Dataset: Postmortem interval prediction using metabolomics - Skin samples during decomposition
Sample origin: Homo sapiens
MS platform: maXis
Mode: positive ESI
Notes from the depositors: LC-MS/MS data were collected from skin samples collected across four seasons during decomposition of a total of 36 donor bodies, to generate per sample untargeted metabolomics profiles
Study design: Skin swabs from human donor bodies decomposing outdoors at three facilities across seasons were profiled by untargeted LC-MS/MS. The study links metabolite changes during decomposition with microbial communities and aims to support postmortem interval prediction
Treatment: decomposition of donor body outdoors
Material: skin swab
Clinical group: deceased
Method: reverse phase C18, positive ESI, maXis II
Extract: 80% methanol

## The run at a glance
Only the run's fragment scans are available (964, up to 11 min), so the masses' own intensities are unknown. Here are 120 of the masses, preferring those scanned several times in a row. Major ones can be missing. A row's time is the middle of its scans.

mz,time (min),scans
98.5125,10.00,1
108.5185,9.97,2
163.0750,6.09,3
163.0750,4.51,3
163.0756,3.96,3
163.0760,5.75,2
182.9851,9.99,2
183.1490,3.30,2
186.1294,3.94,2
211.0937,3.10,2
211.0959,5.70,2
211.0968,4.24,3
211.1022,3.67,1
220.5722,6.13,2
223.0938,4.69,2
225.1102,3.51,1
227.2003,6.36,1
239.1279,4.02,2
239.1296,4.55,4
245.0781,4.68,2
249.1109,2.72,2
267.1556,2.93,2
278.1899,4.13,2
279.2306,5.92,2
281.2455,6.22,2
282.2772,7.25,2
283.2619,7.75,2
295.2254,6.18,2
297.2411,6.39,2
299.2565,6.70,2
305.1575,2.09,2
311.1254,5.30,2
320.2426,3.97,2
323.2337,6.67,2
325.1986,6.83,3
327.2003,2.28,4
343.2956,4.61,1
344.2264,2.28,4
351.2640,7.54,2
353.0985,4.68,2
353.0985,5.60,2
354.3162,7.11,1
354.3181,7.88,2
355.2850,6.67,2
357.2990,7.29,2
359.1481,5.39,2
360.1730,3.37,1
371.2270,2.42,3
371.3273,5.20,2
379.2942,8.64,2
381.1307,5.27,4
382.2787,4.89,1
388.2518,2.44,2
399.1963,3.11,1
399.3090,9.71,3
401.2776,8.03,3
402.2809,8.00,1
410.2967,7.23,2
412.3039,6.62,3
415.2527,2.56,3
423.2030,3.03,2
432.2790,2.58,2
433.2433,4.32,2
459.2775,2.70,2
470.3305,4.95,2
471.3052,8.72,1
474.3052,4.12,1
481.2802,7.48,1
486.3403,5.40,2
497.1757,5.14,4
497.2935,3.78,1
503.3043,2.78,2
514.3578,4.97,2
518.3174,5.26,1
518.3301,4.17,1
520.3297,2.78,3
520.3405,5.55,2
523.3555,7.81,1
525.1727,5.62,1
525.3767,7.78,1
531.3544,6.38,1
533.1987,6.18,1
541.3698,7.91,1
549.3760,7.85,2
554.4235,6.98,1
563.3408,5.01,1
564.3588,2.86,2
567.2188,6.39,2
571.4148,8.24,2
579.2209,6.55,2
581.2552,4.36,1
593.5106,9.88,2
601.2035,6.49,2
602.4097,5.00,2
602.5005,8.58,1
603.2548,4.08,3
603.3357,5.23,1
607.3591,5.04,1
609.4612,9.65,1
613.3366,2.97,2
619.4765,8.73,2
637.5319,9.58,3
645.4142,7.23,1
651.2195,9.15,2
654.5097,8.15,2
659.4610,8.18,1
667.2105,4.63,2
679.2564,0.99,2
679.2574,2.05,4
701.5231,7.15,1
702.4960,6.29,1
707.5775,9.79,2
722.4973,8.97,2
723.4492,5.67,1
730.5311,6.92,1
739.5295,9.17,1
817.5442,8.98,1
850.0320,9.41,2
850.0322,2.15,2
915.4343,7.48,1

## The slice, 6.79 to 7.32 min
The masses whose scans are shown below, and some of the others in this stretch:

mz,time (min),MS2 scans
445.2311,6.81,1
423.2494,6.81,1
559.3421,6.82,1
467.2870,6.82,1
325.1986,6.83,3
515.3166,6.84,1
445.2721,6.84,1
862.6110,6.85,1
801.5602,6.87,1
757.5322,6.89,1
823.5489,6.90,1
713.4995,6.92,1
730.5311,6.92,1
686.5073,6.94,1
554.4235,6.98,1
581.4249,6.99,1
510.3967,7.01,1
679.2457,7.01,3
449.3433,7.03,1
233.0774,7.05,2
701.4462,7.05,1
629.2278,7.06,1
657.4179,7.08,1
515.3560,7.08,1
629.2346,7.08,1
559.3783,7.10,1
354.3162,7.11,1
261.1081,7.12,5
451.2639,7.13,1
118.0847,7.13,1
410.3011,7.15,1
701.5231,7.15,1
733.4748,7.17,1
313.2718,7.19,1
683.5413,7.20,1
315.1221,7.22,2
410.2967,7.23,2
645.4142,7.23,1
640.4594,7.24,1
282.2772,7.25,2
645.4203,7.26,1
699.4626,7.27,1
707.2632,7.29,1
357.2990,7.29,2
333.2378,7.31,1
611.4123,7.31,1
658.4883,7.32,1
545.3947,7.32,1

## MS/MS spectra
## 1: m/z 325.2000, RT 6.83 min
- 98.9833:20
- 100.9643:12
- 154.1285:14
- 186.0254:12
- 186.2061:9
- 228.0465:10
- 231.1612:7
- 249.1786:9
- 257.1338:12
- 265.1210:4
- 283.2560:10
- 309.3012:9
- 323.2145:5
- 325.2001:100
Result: Ion formula probably C16H30NaO5+. This ion alone may not settle the call.

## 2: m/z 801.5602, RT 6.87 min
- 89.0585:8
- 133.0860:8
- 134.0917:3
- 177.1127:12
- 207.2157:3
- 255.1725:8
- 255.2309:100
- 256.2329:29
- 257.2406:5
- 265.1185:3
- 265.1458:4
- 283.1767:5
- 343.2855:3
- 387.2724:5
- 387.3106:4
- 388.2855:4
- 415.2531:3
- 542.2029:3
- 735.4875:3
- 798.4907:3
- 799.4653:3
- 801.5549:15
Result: Tentatively CCCCCCCCCCCCCC(=O)OCCOCCOCCOCCOCCOCCOCCOCCOCCOCCOCCOCCOCCO or a related isomer (C40H80O15, [M+H]+). A better scan would help confirm this.
Fragment ions:
89.0585 = C4H9O2+
133.0860 = C6H13O3+
177.1127 = C8H17O4+
255.1725 = C18H23O+
255.2309 = C16H31O2+
265.1458 = C15H21O4+
283.1767 = C12H27O7+
801.5549 = C40H81O15+ precursor

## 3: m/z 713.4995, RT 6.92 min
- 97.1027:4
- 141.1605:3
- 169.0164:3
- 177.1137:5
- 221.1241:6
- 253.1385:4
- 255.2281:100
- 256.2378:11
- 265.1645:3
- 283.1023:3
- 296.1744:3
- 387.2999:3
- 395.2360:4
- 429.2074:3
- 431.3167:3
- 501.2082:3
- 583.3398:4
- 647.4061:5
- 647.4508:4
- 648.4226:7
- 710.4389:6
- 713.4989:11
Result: The ion is C36H73O13+. A better scan would help confirm this. Much of the strong signal is not assigned to this ion.

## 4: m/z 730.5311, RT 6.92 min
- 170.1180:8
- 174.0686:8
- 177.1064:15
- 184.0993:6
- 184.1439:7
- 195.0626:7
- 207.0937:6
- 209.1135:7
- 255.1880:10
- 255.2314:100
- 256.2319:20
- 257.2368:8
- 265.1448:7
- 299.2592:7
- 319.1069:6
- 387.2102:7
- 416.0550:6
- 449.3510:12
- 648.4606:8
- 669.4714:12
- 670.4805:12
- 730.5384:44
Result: Ion formula probably C36H76NO13+. This ion alone may not settle the call.
Fragment ions:
170.1180 = C9H16NO2+
255.2314 = C16H31O2+
265.1448 = C15H21O4+
299.2592 = C18H35O3+
449.3510 = C24H49O7+
669.4714 = C34H69O12+ loss of C2H7NO
670.4805 = C33H68NO12+ loss of C3H8O
730.5384 = C36H76NO13+ precursor

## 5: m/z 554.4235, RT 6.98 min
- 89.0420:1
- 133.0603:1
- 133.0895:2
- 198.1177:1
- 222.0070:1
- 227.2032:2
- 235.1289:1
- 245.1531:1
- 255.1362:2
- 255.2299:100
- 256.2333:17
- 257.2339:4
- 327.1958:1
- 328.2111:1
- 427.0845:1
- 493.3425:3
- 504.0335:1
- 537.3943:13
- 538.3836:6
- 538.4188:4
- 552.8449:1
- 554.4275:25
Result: Likely CCCCCCCCCCCCCC(=O)OCCOCCOCCOCCOCCOCCOCCO or a close isomer (C28H56O9, [M+NH4]+).
Fragment ions:
255.2299 = C16H31O2+
537.3943 = C28H57O9+ loss of NH3
554.4275 = C28H60NO9+ precursor

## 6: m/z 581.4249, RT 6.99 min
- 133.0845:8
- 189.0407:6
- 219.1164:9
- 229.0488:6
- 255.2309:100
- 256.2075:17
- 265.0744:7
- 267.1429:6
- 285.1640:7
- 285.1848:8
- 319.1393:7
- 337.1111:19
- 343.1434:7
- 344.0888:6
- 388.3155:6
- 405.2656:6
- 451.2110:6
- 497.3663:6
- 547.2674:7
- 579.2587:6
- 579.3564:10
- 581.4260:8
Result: Tentatively CCCCCCCCCCCCCC(=O)OCCOCCOCCOCCOCCOCCOCCOCCO or a related isomer (C30H60O10, [M+H]+). A better scan would help confirm this.
Fragment ions:
133.0845 = C6H13O3+
189.0407 = C7H9O6+
219.1164 = C17H15+
255.2309 = C16H31O2+
267.1429 = C11H23O7+
285.1848 = C19H25O2+
319.1393 = C14H23O8+
497.3663 = C25H53O9+ loss of C5H8O
581.4260 = C30H61O10+ precursor

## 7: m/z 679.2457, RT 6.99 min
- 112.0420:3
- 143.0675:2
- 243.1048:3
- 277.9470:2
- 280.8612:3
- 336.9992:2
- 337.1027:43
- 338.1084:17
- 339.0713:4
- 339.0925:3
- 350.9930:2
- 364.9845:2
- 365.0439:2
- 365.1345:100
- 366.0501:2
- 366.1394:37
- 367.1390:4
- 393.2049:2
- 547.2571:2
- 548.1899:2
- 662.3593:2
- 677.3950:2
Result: No confident formula. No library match.

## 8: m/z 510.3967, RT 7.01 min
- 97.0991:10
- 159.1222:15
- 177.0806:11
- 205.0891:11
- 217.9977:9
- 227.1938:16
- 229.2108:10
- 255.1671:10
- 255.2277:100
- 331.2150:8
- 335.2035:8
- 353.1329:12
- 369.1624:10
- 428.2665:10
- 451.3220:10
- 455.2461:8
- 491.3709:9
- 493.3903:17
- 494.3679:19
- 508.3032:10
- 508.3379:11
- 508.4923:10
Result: The ion is C26H56NO8+. A better scan would help confirm this. Much of the strong signal is not assigned to this ion.

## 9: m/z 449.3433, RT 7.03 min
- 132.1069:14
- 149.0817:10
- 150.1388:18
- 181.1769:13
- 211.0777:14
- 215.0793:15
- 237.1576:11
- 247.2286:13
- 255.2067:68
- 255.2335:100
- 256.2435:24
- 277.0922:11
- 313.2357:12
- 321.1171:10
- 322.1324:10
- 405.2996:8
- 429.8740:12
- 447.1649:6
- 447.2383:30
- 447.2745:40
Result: Ion formula probably C24H49O7+. A better scan would help confirm this. Much of the strong signal is not assigned to this ion.

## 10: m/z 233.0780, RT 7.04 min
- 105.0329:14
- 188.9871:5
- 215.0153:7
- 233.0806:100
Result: Ion formula probably C11H14NaO4+. A better scan would help confirm this.
Candidates for C11H14O4 [M+Na]+, with the chance of each:
2,2-dimethoxyethyl benzoate, COC(COC(=O)c1ccccc1)OC, p=10%
something else, p=90%

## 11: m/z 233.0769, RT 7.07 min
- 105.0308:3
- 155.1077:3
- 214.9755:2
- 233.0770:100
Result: Ion formula probably C11H14NaO4+. A better scan would help confirm this.

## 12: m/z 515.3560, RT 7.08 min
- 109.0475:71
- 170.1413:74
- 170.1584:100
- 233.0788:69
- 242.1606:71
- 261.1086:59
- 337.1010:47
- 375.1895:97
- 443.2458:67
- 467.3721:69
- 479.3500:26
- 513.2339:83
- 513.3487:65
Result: Ion formula probably C26H52NaO8+. This ion alone may not settle the call.

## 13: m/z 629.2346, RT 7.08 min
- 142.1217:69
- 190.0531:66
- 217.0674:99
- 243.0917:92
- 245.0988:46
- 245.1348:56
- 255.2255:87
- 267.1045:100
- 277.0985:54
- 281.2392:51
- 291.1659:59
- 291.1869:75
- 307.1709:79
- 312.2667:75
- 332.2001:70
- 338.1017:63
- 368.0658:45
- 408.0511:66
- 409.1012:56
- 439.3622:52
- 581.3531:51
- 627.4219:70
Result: Ion formula probably C36H37O10+. This ion alone may not settle the call.

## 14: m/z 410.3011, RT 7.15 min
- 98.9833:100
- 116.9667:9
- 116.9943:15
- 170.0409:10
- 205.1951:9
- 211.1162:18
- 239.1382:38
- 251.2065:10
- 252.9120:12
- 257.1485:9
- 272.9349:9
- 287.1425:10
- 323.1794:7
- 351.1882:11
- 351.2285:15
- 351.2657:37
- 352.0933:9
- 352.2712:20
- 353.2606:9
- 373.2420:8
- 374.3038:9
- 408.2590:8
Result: Ion C20H45NO5P+, likely [M+NH4]+ of C20H41O5P; structure open. A better scan would help confirm this.
Fragment ions:
98.9833 = H4O4P+
205.1951 = C15H25+
239.1382 = C10H24O4P+ loss of C10H21NO
257.1485 = C10H26O5P+ loss of C10H19N
351.2285 = C17H36O5P+ loss of C3H9N
351.2657 = C18H40O4P+ loss of C2H5NO
Candidates for C20H41O5P [M+NH4]+, with the chance of each:
CCCCCCCCCCOP(=O)(OCCCCCCCC)OC(C)=O (in silico), p=10%
something else, p=90%

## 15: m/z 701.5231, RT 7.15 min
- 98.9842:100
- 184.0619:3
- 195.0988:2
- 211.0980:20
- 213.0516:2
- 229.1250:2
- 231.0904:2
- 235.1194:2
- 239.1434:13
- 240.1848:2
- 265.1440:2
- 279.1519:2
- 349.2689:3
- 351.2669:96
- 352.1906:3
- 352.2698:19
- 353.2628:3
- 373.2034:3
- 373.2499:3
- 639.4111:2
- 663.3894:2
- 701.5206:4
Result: Ion formula probably C36H79O8P2+. Class: Organic phosphoric acids and derivatives.
Fragment ions:
98.9842 = H4O4P+
211.0980 = C11H15O4+
701.5206 = C36H79O8P2+ precursor

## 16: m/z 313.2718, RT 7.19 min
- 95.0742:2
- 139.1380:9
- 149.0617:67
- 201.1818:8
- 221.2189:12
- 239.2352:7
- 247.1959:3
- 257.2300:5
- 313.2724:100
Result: The ion is C19H37O3+. A better scan would help confirm this.

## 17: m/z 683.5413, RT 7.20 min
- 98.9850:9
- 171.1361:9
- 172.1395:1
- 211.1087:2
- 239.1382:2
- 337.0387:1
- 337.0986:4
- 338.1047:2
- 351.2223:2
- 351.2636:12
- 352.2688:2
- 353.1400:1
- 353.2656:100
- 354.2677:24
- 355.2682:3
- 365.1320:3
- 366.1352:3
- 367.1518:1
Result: Ion C38H76NaO8+, likely [2M+Na]+ of C19H38O4; structure open. This ion alone may not settle the call.

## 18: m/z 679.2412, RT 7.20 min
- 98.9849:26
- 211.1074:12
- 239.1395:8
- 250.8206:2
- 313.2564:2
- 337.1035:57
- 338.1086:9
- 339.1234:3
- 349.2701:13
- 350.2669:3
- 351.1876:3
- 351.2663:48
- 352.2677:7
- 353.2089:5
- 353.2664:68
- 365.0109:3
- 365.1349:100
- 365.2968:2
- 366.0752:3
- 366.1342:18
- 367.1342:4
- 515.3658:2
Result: Ion formula probably C35H35N8O5S+.
Candidates for C35H34N8O5S [M+H]+, with the chance of each:
[C-]#[N+]C(=Cc1cc2c(s1)-c1ccc(N(C)CCOC(=O)NCc3ccc(COc4nc(N)nc5nc[nH]c45)cc3)cc1C2(C)C)C(=O)OC, p=31%
COC(=O)C(C#N)=Cc1cc2c(s1)-c1ccc(N(C)CCOC(=O)NCc3ccc(COc4nc(N)nc5nc[nH]c45)cc3)cc1C2(C)C, p=9%
something else, p=60%

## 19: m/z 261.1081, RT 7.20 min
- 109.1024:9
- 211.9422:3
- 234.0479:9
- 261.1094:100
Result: The ion is C13H18NaO4+. This ion alone may not settle the call.

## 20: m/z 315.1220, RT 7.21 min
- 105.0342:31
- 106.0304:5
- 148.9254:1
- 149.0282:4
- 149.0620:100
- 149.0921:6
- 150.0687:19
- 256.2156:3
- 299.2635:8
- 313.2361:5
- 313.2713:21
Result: [M+H]+ of C18H18O5, probably Diethylene glycol dibenzoate, O=C(OCCOCCOC(=O)c1ccccc1)c1ccccc1. Much of the strong signal is not assigned to this ion.

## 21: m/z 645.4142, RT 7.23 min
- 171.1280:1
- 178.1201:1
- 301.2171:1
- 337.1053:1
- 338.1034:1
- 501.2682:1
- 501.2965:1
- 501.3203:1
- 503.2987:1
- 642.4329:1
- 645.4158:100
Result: Ion formula probably C32H62NaO11+. This ion alone may not settle the call.

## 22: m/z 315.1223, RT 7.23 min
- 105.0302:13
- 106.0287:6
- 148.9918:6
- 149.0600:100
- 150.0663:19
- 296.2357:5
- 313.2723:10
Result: [M+H]+ of C18H18O5, probably Diethylene glycol dibenzoate, O=C(OCCOCCOC(=O)c1ccccc1)c1ccccc1.
Fragment ions:
149.0600 = C9H9O2+ loss of C9H10O3
Candidates for C18H18O5 [M+H]+, with the chance of each:
Diethylene glycol dibenzoate, O=C(OCCOCCOC(=O)c1ccccc1)c1ccccc1, p=83%
something else, p=17%

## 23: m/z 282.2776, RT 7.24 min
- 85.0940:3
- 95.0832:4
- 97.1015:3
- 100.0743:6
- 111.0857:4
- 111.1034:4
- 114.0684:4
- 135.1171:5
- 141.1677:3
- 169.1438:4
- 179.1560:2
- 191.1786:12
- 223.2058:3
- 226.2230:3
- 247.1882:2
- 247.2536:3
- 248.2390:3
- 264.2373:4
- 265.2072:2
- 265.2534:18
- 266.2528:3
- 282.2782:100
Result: Ion C18H36NO+, likely [M+H]+ of C18H35NO; structure open.

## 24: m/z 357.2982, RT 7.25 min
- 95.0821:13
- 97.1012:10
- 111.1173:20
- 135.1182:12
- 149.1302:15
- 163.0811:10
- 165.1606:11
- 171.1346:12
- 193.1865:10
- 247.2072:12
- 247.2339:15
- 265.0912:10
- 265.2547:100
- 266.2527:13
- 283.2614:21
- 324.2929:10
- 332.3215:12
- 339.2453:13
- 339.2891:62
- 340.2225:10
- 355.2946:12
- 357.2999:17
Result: A weak lead: MG 18:1, C21H40O4, [M+H]+.
Fragment ions:
97.1012 = C7H13+
111.1173 = C8H15+
135.1182 = C10H15+
265.2547 = C18H33O+ loss of C3H8O3
283.2614 = C18H35O2+ loss of C3H6O2
339.2891 = C21H39O3+ loss of H2O
357.2999 = C21H41O4+ precursor

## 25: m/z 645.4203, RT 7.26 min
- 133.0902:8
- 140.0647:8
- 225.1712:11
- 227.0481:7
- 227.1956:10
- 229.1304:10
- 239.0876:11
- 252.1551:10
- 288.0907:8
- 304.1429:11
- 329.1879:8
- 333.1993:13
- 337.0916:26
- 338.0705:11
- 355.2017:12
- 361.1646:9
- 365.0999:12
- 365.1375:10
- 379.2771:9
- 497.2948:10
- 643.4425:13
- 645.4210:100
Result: Ion formula probably C32H62NaO11+. This ion alone may not settle the call.

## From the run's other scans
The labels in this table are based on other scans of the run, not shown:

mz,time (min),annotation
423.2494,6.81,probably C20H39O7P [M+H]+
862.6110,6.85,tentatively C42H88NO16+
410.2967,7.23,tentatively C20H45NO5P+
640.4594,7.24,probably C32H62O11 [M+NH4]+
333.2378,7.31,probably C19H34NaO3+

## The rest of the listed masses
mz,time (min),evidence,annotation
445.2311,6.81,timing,probably [M+Na]+ of the molecule that gives 423.2494 (C20H39O7P)
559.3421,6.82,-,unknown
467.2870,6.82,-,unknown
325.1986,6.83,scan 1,tentatively C16H30NaO5+
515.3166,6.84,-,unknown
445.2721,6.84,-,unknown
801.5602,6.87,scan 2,"tentatively CCCCCCCCCCCCCC(=O)OCCOCCOCCOCCOCCOCCOCCOCCOCCOCCOCCOCCOCCO or an isomer, C40H80O15 [M+H]+, usually a lab contaminant"
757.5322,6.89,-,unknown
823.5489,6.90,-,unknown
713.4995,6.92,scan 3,probably C36H73O13+ (the spectrum may be mixed)
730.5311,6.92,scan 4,tentatively C36H76NO13+
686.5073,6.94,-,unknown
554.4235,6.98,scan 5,"likely CCCCCCCCCCCCCC(=O)OCCOCCOCCOCCOCCOCCOCCO or an isomer, C28H56O9 [M+NH4]+, usually a lab contaminant"
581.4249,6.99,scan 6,"tentatively CCCCCCCCCCCCCC(=O)OCCOCCOCCOCCOCCOCCOCCOCCO or an isomer, C30H60O10 [M+H]+, usually a lab contaminant"
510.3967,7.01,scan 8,probably C26H56NO8+ (the spectrum may be mixed)
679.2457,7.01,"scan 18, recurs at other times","tentatively C35H35N8O5S+ (perhaps background, or a peak's tail)"
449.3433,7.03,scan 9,tentatively C24H49O7+ (the spectrum may be mixed)
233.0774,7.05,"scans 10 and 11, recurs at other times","tentatively C11H14NaO4+ (perhaps background, or a peak's tail)"
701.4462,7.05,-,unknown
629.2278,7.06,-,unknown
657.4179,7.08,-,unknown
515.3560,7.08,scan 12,tentatively C26H52NaO8+
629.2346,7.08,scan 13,tentatively C36H37O10+
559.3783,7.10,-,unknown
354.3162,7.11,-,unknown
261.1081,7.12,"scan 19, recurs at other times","probably C13H18NaO4+ (perhaps background, or a peak's tail)"
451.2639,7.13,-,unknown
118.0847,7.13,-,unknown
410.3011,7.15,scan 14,probably C20H41O5P [M+NH4]+
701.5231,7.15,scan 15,tentatively C36H79O8P2+
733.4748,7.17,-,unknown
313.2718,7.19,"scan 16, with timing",probably [M+H-H2O]+ of the molecule that gives 683.5413 (C19H38O4)
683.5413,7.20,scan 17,probably C19H38O4 [2M+Na]+
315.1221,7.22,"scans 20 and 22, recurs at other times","likely Diethylene glycol dibenzoate, C18H18O5 [M+H]+ (the spectrum may be mixed), usually a lab contaminant (perhaps background, or a peak's tail)"
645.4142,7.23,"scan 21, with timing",probably [M+Na]+ of the molecule that gives 640.4594 (C32H62O11)
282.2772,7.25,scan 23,probably C18H35NO [M+H]+
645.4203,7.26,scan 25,tentatively C32H62NaO11+
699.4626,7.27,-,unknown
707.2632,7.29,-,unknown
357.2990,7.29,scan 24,"tentatively MG 18:1, C21H40O4 [M+H]+"
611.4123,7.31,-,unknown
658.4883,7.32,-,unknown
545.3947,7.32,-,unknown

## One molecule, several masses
- At 6.81 min, 2 masses probably come from one molecule, C20H39O7P: 423.2494 [M+H]+ and 445.2311 [M+Na]+.
- At 7.20 min, 2 masses probably come from one molecule, C19H38O4: 683.5413 [2M+Na]+ and 313.2718 [M+H-H2O]+.
- At 7.24 min, 2 masses probably come from one molecule, C32H62O11: 640.4594 [M+NH4]+ and 645.4142 [M+Na]+.